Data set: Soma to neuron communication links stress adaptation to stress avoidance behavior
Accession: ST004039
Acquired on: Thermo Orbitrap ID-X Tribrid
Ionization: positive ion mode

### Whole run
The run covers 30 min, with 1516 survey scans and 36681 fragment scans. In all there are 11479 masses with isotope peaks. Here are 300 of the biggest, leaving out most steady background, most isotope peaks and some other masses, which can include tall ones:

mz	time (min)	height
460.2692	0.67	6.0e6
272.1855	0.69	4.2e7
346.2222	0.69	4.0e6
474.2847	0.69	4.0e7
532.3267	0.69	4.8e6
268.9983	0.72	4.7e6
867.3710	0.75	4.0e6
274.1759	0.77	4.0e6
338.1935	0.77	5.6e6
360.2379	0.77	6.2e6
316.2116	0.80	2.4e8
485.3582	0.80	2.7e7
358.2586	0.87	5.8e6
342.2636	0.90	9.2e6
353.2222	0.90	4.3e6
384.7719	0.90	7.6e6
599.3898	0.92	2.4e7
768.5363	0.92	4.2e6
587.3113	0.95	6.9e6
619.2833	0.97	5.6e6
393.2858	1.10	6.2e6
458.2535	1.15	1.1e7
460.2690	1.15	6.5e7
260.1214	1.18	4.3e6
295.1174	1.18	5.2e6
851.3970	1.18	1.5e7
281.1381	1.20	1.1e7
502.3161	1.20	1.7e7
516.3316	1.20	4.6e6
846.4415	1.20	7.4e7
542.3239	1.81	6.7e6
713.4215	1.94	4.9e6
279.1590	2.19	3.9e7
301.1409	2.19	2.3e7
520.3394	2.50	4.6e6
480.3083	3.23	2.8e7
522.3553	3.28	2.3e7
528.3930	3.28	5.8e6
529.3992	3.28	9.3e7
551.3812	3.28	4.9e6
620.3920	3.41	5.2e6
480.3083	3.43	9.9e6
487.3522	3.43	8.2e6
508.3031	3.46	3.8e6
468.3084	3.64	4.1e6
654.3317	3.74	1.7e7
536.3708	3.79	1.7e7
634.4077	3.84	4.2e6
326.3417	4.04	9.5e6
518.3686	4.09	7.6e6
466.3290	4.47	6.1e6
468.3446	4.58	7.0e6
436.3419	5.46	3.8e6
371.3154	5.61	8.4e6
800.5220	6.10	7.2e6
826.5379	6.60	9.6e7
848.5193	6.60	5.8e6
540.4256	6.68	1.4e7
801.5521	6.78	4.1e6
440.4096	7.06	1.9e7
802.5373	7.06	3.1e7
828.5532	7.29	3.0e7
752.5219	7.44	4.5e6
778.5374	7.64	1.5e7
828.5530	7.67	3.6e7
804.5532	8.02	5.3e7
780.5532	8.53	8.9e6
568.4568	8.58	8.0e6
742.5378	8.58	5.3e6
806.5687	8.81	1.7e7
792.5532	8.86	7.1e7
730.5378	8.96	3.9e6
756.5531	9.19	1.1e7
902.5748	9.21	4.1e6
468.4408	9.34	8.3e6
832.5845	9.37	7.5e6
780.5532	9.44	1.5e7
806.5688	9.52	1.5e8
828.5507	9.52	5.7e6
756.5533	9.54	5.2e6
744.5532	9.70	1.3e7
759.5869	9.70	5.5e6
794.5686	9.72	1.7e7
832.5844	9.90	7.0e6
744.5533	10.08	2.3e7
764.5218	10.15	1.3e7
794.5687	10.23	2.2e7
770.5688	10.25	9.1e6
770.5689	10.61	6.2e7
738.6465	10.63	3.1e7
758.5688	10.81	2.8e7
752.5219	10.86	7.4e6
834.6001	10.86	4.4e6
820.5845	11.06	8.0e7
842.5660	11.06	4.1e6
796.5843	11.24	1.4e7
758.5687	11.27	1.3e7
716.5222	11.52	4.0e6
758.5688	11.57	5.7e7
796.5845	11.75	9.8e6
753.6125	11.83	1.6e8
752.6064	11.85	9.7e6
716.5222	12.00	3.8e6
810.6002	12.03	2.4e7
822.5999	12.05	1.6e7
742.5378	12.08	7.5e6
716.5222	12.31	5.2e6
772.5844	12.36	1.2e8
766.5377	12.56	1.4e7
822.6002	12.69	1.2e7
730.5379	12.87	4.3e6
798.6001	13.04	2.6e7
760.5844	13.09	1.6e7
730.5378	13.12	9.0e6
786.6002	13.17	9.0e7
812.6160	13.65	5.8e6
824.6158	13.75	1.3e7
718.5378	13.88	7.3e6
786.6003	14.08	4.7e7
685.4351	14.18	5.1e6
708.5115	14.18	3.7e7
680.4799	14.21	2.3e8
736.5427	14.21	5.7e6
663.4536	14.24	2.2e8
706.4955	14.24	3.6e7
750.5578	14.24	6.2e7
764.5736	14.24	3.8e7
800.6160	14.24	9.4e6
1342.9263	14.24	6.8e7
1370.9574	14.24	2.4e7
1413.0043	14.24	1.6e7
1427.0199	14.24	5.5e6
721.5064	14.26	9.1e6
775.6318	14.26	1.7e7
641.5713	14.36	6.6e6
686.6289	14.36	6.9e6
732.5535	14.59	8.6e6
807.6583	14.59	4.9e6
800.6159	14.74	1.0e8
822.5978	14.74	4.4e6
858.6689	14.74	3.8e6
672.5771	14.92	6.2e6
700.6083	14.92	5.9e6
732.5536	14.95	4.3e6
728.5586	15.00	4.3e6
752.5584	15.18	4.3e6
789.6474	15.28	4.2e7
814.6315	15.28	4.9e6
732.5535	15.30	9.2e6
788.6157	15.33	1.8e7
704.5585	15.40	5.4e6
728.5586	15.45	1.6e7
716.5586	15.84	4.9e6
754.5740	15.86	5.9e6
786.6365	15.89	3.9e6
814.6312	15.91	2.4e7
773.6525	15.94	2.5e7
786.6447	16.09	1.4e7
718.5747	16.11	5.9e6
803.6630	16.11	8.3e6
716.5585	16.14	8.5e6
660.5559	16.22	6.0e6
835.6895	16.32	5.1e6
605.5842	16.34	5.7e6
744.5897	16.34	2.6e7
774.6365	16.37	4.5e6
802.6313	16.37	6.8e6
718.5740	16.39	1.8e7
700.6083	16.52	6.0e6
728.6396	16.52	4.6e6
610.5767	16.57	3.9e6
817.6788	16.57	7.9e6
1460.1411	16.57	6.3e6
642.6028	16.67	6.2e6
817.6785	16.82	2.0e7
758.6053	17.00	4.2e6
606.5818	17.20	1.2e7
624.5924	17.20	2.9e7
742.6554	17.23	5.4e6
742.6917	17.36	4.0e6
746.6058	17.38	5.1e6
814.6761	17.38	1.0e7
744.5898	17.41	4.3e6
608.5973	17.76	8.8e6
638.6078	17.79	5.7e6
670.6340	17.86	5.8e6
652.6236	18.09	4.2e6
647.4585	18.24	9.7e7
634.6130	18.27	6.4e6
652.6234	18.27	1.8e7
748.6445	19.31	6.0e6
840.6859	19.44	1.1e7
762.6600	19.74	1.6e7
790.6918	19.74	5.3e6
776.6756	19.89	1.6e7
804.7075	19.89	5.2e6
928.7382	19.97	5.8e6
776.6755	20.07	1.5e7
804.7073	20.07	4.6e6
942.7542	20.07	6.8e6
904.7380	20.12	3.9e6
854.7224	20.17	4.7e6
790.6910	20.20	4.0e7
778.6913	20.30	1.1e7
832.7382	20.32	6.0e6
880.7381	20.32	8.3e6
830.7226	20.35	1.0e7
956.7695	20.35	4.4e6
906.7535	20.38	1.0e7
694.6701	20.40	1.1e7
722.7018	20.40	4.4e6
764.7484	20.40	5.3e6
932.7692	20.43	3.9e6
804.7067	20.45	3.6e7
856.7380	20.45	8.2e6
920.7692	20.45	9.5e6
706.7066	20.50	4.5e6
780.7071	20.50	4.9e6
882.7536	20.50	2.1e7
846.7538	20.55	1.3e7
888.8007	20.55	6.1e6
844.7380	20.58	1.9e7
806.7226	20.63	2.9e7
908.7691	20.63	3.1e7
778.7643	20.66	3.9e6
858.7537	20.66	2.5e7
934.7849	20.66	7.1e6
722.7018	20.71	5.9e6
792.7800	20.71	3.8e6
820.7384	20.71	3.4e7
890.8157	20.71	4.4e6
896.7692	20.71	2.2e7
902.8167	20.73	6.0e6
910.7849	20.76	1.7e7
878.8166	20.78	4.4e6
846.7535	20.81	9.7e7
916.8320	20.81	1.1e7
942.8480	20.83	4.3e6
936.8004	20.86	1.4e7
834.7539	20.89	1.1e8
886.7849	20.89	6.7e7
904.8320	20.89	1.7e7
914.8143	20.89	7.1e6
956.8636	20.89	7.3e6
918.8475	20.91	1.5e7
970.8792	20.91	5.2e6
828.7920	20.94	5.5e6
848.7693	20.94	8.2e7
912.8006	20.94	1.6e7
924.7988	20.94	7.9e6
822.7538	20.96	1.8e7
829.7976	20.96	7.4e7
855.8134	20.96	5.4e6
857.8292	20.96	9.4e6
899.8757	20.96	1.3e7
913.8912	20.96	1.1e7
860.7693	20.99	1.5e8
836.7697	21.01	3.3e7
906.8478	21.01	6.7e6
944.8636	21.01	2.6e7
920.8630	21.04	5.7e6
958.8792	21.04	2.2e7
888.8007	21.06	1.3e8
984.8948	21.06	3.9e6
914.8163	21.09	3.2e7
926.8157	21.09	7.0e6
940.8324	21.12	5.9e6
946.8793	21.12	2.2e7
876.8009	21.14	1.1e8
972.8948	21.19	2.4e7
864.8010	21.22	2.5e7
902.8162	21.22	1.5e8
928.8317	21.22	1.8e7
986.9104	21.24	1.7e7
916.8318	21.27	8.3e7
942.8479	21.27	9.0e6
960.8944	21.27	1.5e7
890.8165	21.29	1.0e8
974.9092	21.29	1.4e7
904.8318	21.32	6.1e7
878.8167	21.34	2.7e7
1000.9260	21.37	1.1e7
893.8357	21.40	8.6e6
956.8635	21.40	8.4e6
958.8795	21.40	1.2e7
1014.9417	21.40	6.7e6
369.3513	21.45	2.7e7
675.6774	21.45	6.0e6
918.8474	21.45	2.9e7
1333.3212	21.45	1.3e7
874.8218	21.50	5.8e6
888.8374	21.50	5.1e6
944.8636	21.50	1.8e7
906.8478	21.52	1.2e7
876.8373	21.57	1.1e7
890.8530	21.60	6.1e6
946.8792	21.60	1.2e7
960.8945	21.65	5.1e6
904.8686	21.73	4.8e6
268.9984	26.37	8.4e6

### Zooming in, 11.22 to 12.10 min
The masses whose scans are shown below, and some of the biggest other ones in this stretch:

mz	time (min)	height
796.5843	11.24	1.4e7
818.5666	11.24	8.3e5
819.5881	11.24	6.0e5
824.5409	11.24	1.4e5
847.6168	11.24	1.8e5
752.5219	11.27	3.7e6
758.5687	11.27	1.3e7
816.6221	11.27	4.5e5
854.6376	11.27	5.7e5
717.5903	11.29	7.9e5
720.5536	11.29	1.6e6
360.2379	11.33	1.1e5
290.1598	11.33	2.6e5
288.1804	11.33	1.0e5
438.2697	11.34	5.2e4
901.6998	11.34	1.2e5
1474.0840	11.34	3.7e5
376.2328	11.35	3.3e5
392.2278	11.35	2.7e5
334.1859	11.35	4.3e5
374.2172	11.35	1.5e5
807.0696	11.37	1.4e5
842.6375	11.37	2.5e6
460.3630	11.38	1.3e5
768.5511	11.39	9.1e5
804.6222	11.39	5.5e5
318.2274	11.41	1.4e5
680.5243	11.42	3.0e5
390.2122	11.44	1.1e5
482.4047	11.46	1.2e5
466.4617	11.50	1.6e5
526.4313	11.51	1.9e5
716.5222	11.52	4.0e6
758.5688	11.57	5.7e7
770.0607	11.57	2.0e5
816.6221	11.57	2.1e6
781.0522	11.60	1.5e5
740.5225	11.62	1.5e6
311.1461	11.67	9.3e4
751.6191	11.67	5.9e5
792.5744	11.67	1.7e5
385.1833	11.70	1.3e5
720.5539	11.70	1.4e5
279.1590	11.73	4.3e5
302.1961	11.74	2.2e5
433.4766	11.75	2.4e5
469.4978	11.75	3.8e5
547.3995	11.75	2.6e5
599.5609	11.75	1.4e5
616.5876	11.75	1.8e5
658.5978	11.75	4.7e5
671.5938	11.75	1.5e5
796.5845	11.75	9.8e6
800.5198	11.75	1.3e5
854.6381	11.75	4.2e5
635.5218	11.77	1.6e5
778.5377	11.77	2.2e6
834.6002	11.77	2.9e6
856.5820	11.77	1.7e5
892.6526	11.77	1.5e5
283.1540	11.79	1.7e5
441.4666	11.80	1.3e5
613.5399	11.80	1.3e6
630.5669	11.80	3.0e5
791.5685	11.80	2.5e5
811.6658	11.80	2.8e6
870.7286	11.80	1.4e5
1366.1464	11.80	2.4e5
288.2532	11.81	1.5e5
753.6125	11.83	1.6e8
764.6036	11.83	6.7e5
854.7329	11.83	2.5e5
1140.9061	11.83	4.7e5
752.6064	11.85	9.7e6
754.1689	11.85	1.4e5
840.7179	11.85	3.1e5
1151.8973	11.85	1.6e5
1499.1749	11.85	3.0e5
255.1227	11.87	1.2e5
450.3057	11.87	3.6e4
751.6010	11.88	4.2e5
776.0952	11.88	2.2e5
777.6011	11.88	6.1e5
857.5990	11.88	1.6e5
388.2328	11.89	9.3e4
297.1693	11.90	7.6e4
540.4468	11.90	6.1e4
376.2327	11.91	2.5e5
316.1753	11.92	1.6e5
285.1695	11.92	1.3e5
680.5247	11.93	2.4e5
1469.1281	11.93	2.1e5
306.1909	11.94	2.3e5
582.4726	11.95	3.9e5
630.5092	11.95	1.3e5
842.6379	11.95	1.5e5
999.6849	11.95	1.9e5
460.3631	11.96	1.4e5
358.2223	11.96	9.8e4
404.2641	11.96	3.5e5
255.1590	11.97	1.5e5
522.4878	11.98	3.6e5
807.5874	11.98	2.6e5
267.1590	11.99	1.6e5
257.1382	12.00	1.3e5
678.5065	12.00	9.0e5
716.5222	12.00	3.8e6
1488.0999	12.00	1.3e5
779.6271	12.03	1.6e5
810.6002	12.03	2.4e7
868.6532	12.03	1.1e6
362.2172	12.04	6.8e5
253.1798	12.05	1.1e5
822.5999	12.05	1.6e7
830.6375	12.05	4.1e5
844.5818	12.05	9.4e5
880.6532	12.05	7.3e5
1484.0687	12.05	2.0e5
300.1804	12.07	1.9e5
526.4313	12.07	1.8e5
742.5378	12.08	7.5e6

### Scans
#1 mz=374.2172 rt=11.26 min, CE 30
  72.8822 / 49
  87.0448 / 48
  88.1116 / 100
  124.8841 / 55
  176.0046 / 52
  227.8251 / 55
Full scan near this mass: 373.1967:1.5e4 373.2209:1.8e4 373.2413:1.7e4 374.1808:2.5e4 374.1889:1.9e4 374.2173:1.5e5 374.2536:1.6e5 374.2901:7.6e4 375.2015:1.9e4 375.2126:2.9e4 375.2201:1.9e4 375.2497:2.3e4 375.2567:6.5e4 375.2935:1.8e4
Tentative composition C18H32NO7+. A better scan would help confirm this. Some main peaks are unassigned, so the spectrum may be mixed. The spectrum may be mixed.

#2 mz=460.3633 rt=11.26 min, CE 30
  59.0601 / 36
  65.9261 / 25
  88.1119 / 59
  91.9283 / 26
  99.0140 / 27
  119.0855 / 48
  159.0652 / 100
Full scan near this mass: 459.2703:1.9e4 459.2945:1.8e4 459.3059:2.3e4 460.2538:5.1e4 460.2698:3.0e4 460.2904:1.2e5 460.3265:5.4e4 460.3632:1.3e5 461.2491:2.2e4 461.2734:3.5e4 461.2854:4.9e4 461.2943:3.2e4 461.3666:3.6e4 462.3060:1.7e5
Tentative composition C25H50NO6+. The spectrum may be mixed.
Peak formulas, by exact mass: 119.0855 C9H11+ | 159.0652 C7H11O4+

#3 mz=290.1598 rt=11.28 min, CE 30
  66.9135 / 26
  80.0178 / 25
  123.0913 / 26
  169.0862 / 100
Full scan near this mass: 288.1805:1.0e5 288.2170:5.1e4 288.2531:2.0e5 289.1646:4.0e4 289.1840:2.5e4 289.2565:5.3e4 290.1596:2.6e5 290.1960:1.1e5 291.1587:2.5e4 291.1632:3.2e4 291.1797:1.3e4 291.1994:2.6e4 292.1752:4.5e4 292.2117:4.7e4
Likely formula C13H20O6 ([M+NH4]+, ion C13H24NO6+). A better scan would help confirm this.
Peak formulas, by exact mass: 169.0862 C9H13O3+

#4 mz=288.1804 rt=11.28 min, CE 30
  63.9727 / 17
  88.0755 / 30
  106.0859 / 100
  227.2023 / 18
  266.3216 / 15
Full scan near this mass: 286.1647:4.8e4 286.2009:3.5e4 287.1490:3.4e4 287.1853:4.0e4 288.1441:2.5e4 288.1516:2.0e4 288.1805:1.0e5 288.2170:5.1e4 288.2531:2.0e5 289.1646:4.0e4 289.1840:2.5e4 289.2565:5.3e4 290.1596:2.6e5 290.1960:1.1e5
Ion formula C14H26NO5+; adduct and structure open. A better scan would help confirm this. The spectrum may be mixed.
Peak formulas, by exact mass: 88.0755 C4H10NO+ | 106.0859 C4H12NO2+

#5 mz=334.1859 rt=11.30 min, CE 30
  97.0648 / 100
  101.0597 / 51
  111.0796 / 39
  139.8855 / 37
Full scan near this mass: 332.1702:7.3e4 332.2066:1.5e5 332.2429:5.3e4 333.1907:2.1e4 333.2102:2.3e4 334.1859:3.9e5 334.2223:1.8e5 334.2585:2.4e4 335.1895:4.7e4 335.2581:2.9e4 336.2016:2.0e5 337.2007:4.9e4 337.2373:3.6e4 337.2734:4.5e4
Tentative composition C15H28NO7+. A better scan would help confirm this.
Peak formulas, by exact mass: 97.0648 C6H9O+ | 101.0597 C5H9O2+ | 111.0796 C7H11O+

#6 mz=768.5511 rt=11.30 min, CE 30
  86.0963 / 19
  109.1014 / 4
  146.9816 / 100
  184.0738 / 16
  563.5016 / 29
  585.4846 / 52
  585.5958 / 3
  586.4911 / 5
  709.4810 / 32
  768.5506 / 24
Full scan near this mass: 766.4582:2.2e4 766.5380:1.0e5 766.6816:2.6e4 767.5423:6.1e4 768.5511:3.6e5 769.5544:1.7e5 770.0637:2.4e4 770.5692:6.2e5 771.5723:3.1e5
Likely formula C41H80NO8P ([M+Na]+, ion C41H80NNaO8P+). Likely class: Glycerophospholipids.
Peak formulas, by exact mass: 86.0963 C5H12N+ | 146.9816 C2H5NaO4P+ | 585.4846 C36H66NaO4+ | 586.4911 C32H70NNaO4P+ | 768.5506 precursor

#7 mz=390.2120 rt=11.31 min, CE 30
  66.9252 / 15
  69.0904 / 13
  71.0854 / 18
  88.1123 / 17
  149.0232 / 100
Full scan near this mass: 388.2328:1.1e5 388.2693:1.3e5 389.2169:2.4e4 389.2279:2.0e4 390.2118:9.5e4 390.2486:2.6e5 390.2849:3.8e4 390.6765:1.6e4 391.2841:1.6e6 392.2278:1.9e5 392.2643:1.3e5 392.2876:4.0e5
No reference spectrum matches. No formula scored well. Fragments with one fitting formula: 88.1123 C5H14N+, 71.0854 C5H11+. The spectrum may be mixed.

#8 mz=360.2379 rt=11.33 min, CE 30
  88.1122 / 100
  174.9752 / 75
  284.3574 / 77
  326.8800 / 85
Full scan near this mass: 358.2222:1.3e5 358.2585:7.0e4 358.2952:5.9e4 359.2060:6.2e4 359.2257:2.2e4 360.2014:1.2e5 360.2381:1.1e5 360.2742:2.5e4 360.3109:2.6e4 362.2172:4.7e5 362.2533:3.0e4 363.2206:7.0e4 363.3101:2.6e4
Tentative composition C18H34NO6+. Another ion of the same compound would help confirm this. Some main peaks are unassigned, so the spectrum may be mixed. The spectrum may be mixed.

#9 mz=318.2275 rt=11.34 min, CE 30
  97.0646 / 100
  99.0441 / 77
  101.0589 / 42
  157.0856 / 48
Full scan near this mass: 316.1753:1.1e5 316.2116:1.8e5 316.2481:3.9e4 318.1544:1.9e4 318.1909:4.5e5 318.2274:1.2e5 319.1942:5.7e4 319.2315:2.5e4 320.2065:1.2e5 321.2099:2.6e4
Tentative composition C16H32NO5+. The spectrum may be mixed.
Peak formulas, by exact mass: 97.0646 C6H9O+ | 99.0441 C5H7O2+ | 101.0589 C5H9O2+ | 157.0856 C8H13O3+

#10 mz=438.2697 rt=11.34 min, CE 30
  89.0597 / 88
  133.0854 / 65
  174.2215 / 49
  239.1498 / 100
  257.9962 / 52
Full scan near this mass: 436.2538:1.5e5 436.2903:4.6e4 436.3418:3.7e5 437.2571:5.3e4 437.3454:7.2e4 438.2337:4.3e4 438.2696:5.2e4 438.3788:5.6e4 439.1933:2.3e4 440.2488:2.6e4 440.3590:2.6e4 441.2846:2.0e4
Tentative composition C20H40NO9+. This spectrum alone may not be enough to confirm it. The spectrum may be mixed.

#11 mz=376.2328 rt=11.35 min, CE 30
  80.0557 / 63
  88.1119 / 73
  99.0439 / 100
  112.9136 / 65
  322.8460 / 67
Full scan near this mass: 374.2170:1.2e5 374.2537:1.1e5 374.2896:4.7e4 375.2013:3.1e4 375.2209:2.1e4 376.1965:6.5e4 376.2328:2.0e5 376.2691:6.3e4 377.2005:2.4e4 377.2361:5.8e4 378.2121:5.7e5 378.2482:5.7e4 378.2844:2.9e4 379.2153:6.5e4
Tentative composition C18H34NO7+. A better scan would help confirm this. Some main peaks are unassigned, so the spectrum may be mixed.

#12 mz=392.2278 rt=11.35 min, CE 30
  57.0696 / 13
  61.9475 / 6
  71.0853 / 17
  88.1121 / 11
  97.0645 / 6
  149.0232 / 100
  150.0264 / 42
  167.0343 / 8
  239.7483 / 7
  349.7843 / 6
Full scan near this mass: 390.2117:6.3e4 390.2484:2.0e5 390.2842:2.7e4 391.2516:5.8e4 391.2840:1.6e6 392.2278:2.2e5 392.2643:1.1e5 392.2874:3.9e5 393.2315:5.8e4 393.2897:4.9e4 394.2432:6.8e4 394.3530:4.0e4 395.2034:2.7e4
Tentative composition C18H34NO8+. Another ion of the same compound would help confirm this. The spectrum may be mixed.
Peak formulas, by exact mass: 57.0696 C4H9+ | 71.0853 C5H11+ | 88.1121 C5H14N+ | 97.0645 C6H9O+ | 149.0232 C8H5O3+ | 167.0343 C8H7O4+

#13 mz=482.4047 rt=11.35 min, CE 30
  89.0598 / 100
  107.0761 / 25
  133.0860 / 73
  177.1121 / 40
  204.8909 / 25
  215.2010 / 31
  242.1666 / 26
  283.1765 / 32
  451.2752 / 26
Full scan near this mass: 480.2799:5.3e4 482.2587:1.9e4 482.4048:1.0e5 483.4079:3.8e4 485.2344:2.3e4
Tentatively CCCCCCCCCCCCCOCCOCCOCCOCCOCCOCCO or a related isomer (C25H52O7, [M+NH4]+). Likely class: Organooxygen compounds.
Peak formulas, by exact mass: 215.2010 C13H27O2+
Ranked candidates for C25H52O7 [M+NH4]+: CCCCCCCCCCCCCOCCOCCOCCOCCOCCOCCO, p=43% | not listed, p=57%

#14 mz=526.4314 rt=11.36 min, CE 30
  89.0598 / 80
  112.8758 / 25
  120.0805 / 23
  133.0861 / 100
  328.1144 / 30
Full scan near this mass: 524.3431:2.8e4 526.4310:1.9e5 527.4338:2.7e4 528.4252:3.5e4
Tentative composition C27H60NO8+.

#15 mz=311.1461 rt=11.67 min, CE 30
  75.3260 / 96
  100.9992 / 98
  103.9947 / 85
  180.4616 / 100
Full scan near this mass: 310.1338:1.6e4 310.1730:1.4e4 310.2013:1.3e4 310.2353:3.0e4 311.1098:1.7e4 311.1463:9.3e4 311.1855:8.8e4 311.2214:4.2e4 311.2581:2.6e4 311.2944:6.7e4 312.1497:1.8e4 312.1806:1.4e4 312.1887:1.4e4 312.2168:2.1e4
Tentative composition C14H24NaO6+. Another ion of the same compound would help confirm this. Some main peaks are unassigned, so the spectrum may be mixed. The spectrum may be mixed.

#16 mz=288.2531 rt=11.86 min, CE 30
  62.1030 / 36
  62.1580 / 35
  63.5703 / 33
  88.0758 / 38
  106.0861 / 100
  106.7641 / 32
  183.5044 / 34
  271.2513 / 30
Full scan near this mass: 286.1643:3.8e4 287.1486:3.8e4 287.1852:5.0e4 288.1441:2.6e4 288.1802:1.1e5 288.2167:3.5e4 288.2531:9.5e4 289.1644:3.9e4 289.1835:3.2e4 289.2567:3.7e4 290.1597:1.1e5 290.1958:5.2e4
Likely formula C16H33NO3 ([M+H]+, ion C16H34NO3+). Some main peaks are unassigned, so the spectrum may be mixed. The spectrum may be mixed.

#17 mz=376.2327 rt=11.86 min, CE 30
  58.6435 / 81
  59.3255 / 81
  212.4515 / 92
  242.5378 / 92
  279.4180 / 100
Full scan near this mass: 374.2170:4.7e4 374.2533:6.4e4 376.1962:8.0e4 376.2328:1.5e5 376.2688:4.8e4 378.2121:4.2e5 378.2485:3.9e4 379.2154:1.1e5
Tentative composition C18H34NO7+. A better scan would help confirm this. Some main peaks are unassigned, so the spectrum may be mixed.

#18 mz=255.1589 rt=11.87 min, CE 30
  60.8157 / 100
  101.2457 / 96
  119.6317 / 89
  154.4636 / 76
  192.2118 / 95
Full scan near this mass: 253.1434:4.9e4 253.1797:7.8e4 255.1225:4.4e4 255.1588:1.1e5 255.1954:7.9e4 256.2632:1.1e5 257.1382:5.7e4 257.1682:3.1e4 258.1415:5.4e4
Ion formula C14H23O4+; adduct and structure open. A better scan would help confirm this. Some main peaks are unassigned, so the spectrum may be mixed. The spectrum may be mixed.

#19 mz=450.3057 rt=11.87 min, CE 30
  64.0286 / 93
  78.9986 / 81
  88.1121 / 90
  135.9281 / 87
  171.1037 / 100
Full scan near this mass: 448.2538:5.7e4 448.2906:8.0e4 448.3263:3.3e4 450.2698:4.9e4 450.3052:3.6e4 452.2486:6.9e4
Tentative composition C22H44NO8+. Another ion of the same compound would help confirm this. Some main peaks are unassigned, so the spectrum may be mixed. The spectrum may be mixed.

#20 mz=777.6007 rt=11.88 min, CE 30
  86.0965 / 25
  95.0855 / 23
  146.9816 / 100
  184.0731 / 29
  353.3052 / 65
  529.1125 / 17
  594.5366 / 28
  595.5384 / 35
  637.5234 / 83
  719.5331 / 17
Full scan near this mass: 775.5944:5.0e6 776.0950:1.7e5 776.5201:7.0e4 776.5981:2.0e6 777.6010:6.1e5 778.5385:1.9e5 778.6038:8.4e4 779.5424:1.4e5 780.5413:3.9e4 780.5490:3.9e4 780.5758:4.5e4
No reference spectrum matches. No formula scored well. Fragments with one fitting formula: 95.0855 C7H11+, 86.0965 C5H12N+.

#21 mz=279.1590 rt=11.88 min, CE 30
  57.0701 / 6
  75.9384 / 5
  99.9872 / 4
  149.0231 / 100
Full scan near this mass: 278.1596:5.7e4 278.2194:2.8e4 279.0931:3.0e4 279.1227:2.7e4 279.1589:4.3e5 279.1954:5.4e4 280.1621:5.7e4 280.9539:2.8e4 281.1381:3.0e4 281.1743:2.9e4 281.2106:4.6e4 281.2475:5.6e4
Likely formula C16H22O4 ([M+H]+, ion C16H23O4+). Likely class: Benzene and substituted derivatives.
Peak formulas, by exact mass: 57.0701 C4H9+ | 149.0231 C8H5O3+
Ranked candidates for C16H22O4 [M+H]+: Dibutyl phthalate, CCCCOC(=O)c1ccccc1C(=O)OCCCC, p=26% | Diisobutyl phthalate, CC(C)COC(=O)c1ccccc1C(=O)OCC(C)C, p=15% | Octyl hydrogen phthalate, CCCCCCCCOC(=O)c1ccccc1C(=O)O, p=3% | not listed, p=56%

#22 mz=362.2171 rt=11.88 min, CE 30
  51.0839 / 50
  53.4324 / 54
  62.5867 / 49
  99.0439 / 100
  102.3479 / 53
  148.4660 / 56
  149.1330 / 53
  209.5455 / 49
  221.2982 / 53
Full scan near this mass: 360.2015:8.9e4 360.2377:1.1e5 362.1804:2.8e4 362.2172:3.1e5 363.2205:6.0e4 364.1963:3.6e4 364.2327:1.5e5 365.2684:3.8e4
Ion formula C17H32NO7+; adduct and structure open. A better scan would help confirm this. Some main peaks are unassigned, so the spectrum may be mixed.

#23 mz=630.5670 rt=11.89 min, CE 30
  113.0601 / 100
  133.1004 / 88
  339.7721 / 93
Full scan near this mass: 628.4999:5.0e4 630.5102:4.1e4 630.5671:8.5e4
Likely formula C37H72O6 ([M+NH4]+, ion C37H76NO6+). A better scan would help confirm this.
Peak formulas, by exact mass: 113.0601 C6H9O2+ | 133.1004 C10H13+

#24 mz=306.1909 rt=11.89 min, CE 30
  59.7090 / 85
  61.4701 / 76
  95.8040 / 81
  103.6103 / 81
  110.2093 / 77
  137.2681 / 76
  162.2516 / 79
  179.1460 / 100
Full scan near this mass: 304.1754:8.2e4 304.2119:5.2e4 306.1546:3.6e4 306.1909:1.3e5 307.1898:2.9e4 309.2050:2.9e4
Tentative composition C14H28NO6+. A better scan would help confirm this. Some main peaks are unassigned, so the spectrum may be mixed.

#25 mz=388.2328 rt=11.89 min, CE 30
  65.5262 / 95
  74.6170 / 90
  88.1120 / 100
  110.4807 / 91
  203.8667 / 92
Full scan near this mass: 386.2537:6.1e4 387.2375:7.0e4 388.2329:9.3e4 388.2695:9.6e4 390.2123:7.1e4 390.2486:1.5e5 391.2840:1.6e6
Tentative composition C19H34NO7+. Another ion of the same compound would help confirm this. Some main peaks are unassigned, so the spectrum may be mixed. The spectrum may be mixed.

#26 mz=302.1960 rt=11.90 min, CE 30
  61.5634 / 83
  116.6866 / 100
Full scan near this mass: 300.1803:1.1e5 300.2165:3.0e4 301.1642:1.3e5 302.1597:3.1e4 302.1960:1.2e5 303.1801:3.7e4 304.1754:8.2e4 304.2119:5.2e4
Tentative composition C15H28NO5+. A better scan would help confirm this. Some main peaks are unassigned, so the spectrum may be mixed.

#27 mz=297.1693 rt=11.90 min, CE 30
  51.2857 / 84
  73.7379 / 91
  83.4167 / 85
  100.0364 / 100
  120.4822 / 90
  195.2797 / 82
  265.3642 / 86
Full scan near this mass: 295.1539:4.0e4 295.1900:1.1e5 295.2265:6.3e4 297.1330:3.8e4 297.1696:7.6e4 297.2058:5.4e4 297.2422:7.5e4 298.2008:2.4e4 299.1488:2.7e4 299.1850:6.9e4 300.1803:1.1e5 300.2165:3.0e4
Ion formula C16H25O5+; adduct and structure open. Another ion of the same compound would help confirm this. Some main peaks are unassigned, so the spectrum may be mixed. The spectrum may be mixed.

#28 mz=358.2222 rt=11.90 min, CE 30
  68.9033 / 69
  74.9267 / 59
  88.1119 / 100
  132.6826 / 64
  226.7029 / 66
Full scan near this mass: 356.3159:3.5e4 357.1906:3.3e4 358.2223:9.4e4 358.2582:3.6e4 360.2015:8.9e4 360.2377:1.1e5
Tentative composition C18H32NO6+. Another ion of the same compound would help confirm this. Some main peaks are unassigned, so the spectrum may be mixed.

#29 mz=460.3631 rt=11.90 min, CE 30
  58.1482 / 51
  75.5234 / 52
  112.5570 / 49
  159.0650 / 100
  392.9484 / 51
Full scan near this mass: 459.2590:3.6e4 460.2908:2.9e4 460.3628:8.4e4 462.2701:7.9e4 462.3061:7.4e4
Ion formula C25H50NO6+; adduct and structure open. A better scan would help confirm this. Some main peaks are unassigned, so the spectrum may be mixed.

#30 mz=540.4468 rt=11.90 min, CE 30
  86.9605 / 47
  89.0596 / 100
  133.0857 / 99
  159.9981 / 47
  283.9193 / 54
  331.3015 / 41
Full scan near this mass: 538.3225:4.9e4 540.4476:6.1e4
Tentative composition C28H62NO8+.
Ranked candidates for C28H58O8 [M+NH4]+: CCCCCCCCCCCCCCOCCOCCOCCOCCOCCOCCOCCO, p=31% | not listed, p=69%

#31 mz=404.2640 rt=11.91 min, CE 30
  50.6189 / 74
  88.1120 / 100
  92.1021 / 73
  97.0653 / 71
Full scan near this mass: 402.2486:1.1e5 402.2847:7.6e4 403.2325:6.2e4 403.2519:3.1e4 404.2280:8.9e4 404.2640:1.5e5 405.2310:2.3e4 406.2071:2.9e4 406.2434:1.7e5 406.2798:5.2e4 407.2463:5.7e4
Tentative composition C20H38NO7+. Another ion of the same compound would help confirm this.
Peak formulas, by exact mass: 88.1120 C5H14N+ | 97.0653 C6H9O+

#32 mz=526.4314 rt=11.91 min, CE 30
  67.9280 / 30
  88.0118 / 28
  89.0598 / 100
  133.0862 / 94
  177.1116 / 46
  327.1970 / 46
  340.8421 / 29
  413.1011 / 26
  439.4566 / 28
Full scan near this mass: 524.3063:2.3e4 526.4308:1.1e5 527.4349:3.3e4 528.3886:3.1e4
Tentative composition C27H60NO8+. A better scan would help confirm this.

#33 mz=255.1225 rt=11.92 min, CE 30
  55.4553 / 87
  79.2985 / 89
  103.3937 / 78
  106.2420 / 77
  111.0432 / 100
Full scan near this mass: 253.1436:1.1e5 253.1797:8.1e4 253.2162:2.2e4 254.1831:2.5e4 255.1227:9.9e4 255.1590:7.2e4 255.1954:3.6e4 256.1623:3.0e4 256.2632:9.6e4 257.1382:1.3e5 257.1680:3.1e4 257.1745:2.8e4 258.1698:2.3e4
Tentative composition C13H19O5+. A better scan would help confirm this. Some main peaks are unassigned, so the spectrum may be mixed. The spectrum may be mixed.

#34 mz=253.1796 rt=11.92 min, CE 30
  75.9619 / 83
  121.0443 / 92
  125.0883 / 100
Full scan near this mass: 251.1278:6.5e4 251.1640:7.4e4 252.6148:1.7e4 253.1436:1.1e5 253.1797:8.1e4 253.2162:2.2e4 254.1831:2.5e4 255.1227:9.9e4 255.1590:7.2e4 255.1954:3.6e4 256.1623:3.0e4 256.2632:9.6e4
Tentative composition C15H25O3+. A better scan would help confirm this. Some main peaks are unassigned, so the spectrum may be mixed. The spectrum may be mixed.

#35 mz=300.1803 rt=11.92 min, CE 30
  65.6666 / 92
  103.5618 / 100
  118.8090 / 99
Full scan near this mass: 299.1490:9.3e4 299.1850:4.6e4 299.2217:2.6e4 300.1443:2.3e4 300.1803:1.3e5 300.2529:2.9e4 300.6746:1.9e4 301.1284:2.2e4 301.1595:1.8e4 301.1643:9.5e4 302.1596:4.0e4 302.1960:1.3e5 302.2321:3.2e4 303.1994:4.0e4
Tentative composition C15H26NO5+. Another ion of the same compound would help confirm this. Some main peaks are unassigned, so the spectrum may be mixed.

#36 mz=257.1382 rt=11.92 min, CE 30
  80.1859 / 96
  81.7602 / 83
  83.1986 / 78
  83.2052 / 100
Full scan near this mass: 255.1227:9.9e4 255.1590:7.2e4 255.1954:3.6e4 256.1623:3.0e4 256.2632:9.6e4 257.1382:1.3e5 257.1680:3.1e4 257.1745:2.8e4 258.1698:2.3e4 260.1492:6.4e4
Ion formula C13H21O5+; adduct and structure open. Another ion of the same compound would help confirm this.

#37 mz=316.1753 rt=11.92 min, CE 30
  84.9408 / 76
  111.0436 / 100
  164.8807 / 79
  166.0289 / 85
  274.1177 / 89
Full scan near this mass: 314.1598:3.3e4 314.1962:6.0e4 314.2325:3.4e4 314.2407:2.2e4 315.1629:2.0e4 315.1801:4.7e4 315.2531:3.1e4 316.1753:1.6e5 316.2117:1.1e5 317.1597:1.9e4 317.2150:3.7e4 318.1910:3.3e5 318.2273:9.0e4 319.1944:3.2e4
Tentative composition C15H26NO6+. A better scan would help confirm this.

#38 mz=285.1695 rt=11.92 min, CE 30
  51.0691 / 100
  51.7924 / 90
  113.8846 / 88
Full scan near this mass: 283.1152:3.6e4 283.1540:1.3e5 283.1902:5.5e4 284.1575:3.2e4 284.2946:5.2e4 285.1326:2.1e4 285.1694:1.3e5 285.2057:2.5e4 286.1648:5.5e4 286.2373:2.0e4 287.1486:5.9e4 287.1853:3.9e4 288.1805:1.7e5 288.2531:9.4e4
Ion formula C15H25O5+; adduct and structure open. Another ion of the same compound would help confirm this. Some main peaks are unassigned, so the spectrum may be mixed.

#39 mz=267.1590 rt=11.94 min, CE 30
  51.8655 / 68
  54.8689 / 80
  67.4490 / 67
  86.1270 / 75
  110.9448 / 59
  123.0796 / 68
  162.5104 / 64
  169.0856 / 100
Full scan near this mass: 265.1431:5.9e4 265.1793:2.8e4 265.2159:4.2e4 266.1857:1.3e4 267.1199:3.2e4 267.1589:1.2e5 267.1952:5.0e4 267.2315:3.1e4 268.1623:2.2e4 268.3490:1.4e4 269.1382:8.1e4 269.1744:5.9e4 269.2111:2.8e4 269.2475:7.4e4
Ion formula C15H23O4+; adduct and structure open. Some main peaks are unassigned, so the spectrum may be mixed.

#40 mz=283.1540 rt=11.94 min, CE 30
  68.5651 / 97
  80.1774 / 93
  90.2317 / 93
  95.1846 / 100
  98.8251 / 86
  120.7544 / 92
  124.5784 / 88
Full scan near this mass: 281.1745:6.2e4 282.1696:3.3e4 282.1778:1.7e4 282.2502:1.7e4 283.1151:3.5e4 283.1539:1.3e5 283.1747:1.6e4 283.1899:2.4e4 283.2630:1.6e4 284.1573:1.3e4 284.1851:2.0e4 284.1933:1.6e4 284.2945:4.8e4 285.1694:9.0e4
Ion formula C15H23O5+; adduct and structure open. Possibly formed in the source. Some main peaks are unassigned, so the spectrum may be mixed.

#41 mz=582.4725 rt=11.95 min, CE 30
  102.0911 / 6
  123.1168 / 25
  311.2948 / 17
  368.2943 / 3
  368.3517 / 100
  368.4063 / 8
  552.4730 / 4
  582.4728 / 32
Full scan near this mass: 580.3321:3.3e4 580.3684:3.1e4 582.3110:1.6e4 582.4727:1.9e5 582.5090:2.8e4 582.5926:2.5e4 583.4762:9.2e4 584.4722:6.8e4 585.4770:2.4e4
Ion formula C34H64NO6+; adduct and structure open.
Peak formulas, by exact mass: 102.0911 C5H12NO+ | 123.1168 C9H15+ | 311.2948 C20H39O2+ | 368.3517 C23H46NO2+ | 582.4728 precursor

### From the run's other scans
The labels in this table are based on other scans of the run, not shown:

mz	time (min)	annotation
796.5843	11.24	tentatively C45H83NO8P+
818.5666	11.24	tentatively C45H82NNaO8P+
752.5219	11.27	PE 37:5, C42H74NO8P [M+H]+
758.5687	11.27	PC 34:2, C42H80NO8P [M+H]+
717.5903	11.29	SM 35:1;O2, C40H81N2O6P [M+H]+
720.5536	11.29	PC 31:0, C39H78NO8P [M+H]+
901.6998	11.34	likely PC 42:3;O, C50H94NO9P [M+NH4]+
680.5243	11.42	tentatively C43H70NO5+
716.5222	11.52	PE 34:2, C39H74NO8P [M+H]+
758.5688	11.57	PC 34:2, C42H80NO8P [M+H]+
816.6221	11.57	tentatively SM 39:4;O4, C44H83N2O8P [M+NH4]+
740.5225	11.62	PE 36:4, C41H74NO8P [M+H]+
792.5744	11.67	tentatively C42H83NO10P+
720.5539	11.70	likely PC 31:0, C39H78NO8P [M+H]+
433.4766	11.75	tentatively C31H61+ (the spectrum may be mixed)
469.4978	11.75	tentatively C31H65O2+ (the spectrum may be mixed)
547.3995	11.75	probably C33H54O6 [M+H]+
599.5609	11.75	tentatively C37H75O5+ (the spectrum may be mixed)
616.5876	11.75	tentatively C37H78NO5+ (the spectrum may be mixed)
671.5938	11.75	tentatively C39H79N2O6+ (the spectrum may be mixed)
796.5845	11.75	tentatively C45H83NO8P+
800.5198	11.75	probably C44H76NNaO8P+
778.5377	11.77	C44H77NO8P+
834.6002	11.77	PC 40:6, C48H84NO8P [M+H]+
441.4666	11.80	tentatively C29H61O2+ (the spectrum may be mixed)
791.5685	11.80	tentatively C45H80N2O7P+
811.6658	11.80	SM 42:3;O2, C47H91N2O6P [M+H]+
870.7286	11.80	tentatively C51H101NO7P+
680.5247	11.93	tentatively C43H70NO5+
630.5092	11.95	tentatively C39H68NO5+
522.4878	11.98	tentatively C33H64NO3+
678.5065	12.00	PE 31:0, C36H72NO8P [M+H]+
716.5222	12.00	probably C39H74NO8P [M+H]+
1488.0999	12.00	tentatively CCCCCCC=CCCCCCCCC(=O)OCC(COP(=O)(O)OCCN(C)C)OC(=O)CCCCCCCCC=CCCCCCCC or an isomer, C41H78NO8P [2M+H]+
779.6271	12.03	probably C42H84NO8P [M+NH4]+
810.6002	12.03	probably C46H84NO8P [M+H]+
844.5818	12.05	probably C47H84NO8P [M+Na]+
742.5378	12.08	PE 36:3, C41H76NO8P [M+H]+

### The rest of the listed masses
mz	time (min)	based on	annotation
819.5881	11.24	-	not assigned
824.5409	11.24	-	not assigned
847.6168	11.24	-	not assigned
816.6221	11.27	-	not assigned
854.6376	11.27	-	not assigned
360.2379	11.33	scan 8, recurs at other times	tentatively C18H34NO6+ (the spectrum may be mixed) (perhaps background, or a peak's tail)
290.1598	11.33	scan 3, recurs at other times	probably C13H20O6 [M+NH4]+ (perhaps background, or a peak's tail)
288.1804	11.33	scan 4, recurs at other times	probably C14H26NO5+ (the spectrum may be mixed) (perhaps background, or a peak's tail)
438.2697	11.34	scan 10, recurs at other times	tentatively C20H40NO9+ (the spectrum may be mixed) (perhaps background, or a peak's tail)
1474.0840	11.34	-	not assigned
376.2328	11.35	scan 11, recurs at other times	tentatively C18H34NO7+ (the spectrum may be mixed) (perhaps background, or a peak's tail)
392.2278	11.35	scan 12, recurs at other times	tentatively C18H34NO8+ (the spectrum may be mixed) (perhaps background, or a peak's tail)
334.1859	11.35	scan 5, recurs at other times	tentatively C15H28NO7+ (perhaps background, or a peak's tail)
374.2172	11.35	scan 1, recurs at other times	tentatively C18H32NO7+ (the spectrum may be mixed) (perhaps background, or a peak's tail)
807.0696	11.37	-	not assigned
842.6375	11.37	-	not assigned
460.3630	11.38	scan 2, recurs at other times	tentatively C25H50NO6+ (the spectrum may be mixed) (perhaps background, or a peak's tail)
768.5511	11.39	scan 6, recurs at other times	probably C41H80NO8P [M+Na]+ (perhaps background, or a peak's tail)
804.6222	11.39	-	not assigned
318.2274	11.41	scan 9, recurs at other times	tentatively C16H32NO5+ (the spectrum may be mixed) (perhaps background, or a peak's tail)
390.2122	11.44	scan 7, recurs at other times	not assigned (perhaps background, or a peak's tail)
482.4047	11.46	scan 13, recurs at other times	tentatively CCCCCCCCCCCCCOCCOCCOCCOCCOCCOCCO or an isomer, C25H52O7 [M+NH4]+, usually a lab contaminant (perhaps background, or a peak's tail)
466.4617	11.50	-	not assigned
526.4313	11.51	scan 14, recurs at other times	tentatively C27H60NO8+ (perhaps background, or a peak's tail)
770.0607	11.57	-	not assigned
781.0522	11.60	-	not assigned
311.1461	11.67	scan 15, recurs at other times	tentatively C14H24NaO6+ (the spectrum may be mixed) (perhaps background, or a peak's tail)
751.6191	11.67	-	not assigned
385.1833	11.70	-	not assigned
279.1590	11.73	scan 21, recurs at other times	probably C16H22O4 [M+H]+ (perhaps background, or a peak's tail)
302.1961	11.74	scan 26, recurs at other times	tentatively C15H28NO5+ (the spectrum may be mixed) (perhaps background, or a peak's tail)
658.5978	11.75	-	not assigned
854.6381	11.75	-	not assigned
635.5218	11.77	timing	probably [M+Na]+ of the molecule that gives 630.5669 (C37H72O6)
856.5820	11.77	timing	probably [M+Na]+ of the molecule that gives 834.6002 (PC 40:6)
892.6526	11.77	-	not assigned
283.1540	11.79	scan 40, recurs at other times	probably C15H23O5+ (the spectrum may be mixed) (perhaps background, or a peak's tail)
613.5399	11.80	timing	probably [M+H]+ of the molecule that gives 630.5669 (C37H72O6)
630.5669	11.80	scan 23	probably C37H72O6 [M+NH4]+
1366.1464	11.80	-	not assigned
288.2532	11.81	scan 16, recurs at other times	probably C16H33NO3 [M+H]+ (the spectrum may be mixed) (perhaps background, or a peak's tail)
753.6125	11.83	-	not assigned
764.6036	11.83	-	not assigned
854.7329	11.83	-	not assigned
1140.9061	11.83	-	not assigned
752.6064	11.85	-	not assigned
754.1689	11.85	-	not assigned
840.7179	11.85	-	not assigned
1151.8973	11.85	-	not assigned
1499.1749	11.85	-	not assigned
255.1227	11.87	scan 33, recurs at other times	tentatively C13H19O5+ (the spectrum may be mixed) (perhaps background, or a peak's tail)
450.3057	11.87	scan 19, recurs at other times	tentatively C22H44NO8+ (the spectrum may be mixed) (perhaps background, or a peak's tail)
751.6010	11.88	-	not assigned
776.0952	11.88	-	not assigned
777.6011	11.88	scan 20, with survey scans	probably an isotope peak of 775.5945
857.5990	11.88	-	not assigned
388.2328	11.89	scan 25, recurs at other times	tentatively C19H34NO7+ (the spectrum may be mixed) (perhaps background, or a peak's tail)
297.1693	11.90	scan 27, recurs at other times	probably C16H25O5+ (the spectrum may be mixed) (perhaps background, or a peak's tail)
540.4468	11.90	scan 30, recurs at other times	tentatively C28H62NO8+ (perhaps background, or a peak's tail)
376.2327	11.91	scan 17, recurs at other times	tentatively C18H34NO7+ (the spectrum may be mixed) (perhaps background, or a peak's tail)
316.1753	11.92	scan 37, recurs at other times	tentatively C15H26NO6+ (perhaps background, or a peak's tail)
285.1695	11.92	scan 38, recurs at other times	probably C15H25O5+ (the spectrum may be mixed) (perhaps background, or a peak's tail)
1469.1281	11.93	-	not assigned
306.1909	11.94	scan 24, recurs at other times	tentatively C14H28NO6+ (the spectrum may be mixed) (perhaps background, or a peak's tail)
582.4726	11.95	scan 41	C34H64NO6+
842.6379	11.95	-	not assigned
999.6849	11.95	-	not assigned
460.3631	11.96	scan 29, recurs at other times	probably C25H50NO6+ (the spectrum may be mixed) (perhaps background, or a peak's tail)
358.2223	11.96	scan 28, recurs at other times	tentatively C18H32NO6+ (the spectrum may be mixed) (perhaps background, or a peak's tail)
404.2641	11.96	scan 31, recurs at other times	tentatively C20H38NO7+ (perhaps background, or a peak's tail)
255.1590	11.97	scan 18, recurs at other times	probably C14H23O4+ (the spectrum may be mixed) (perhaps background, or a peak's tail)
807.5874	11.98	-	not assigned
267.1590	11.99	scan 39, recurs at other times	probably C15H23O4+ (the spectrum may be mixed) (perhaps background, or a peak's tail)
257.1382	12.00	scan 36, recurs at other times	probably C13H21O5+ (perhaps background, or a peak's tail)
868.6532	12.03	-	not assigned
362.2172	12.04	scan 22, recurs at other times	probably C17H32NO7+ (the spectrum may be mixed) (perhaps background, or a peak's tail)
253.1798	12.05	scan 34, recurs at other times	tentatively C15H25O3+ (the spectrum may be mixed) (perhaps background, or a peak's tail)
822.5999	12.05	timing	probably [M+H]+ of the molecule that gives 844.5818 (C47H84NO8P)
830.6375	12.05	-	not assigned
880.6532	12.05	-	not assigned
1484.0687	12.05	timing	probably [2M+H]+ of the molecule that gives 742.5378 (PE 36:3)
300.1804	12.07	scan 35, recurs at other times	tentatively C15H26NO5+ (the spectrum may be mixed) (perhaps background, or a peak's tail)
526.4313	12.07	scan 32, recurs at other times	tentatively C27H60NO8+ (perhaps background, or a peak's tail)

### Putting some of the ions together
- At 11.77 min, 2 masses probably come from one molecule, PC 40:6 (C48H84NO8P): 834.6002 [M+H]+ and 856.5820 [M+Na]+.
- At 11.80 min, 3 masses probably come from one molecule, C37H72O6: 630.5669 [M+NH4]+, 613.5399 [M+H]+ and 635.5218 [M+Na]+.
- At 12.05 min, 2 masses probably come from one molecule, C47H84NO8P: 844.5818 [M+Na]+ and 822.5999 [M+H]+.
- At 12.08 min, 2 masses probably come from one molecule, PE 36:3 (C41H76NO8P): 742.5378 [M+H]+ and 1484.0687 [2M+H]+.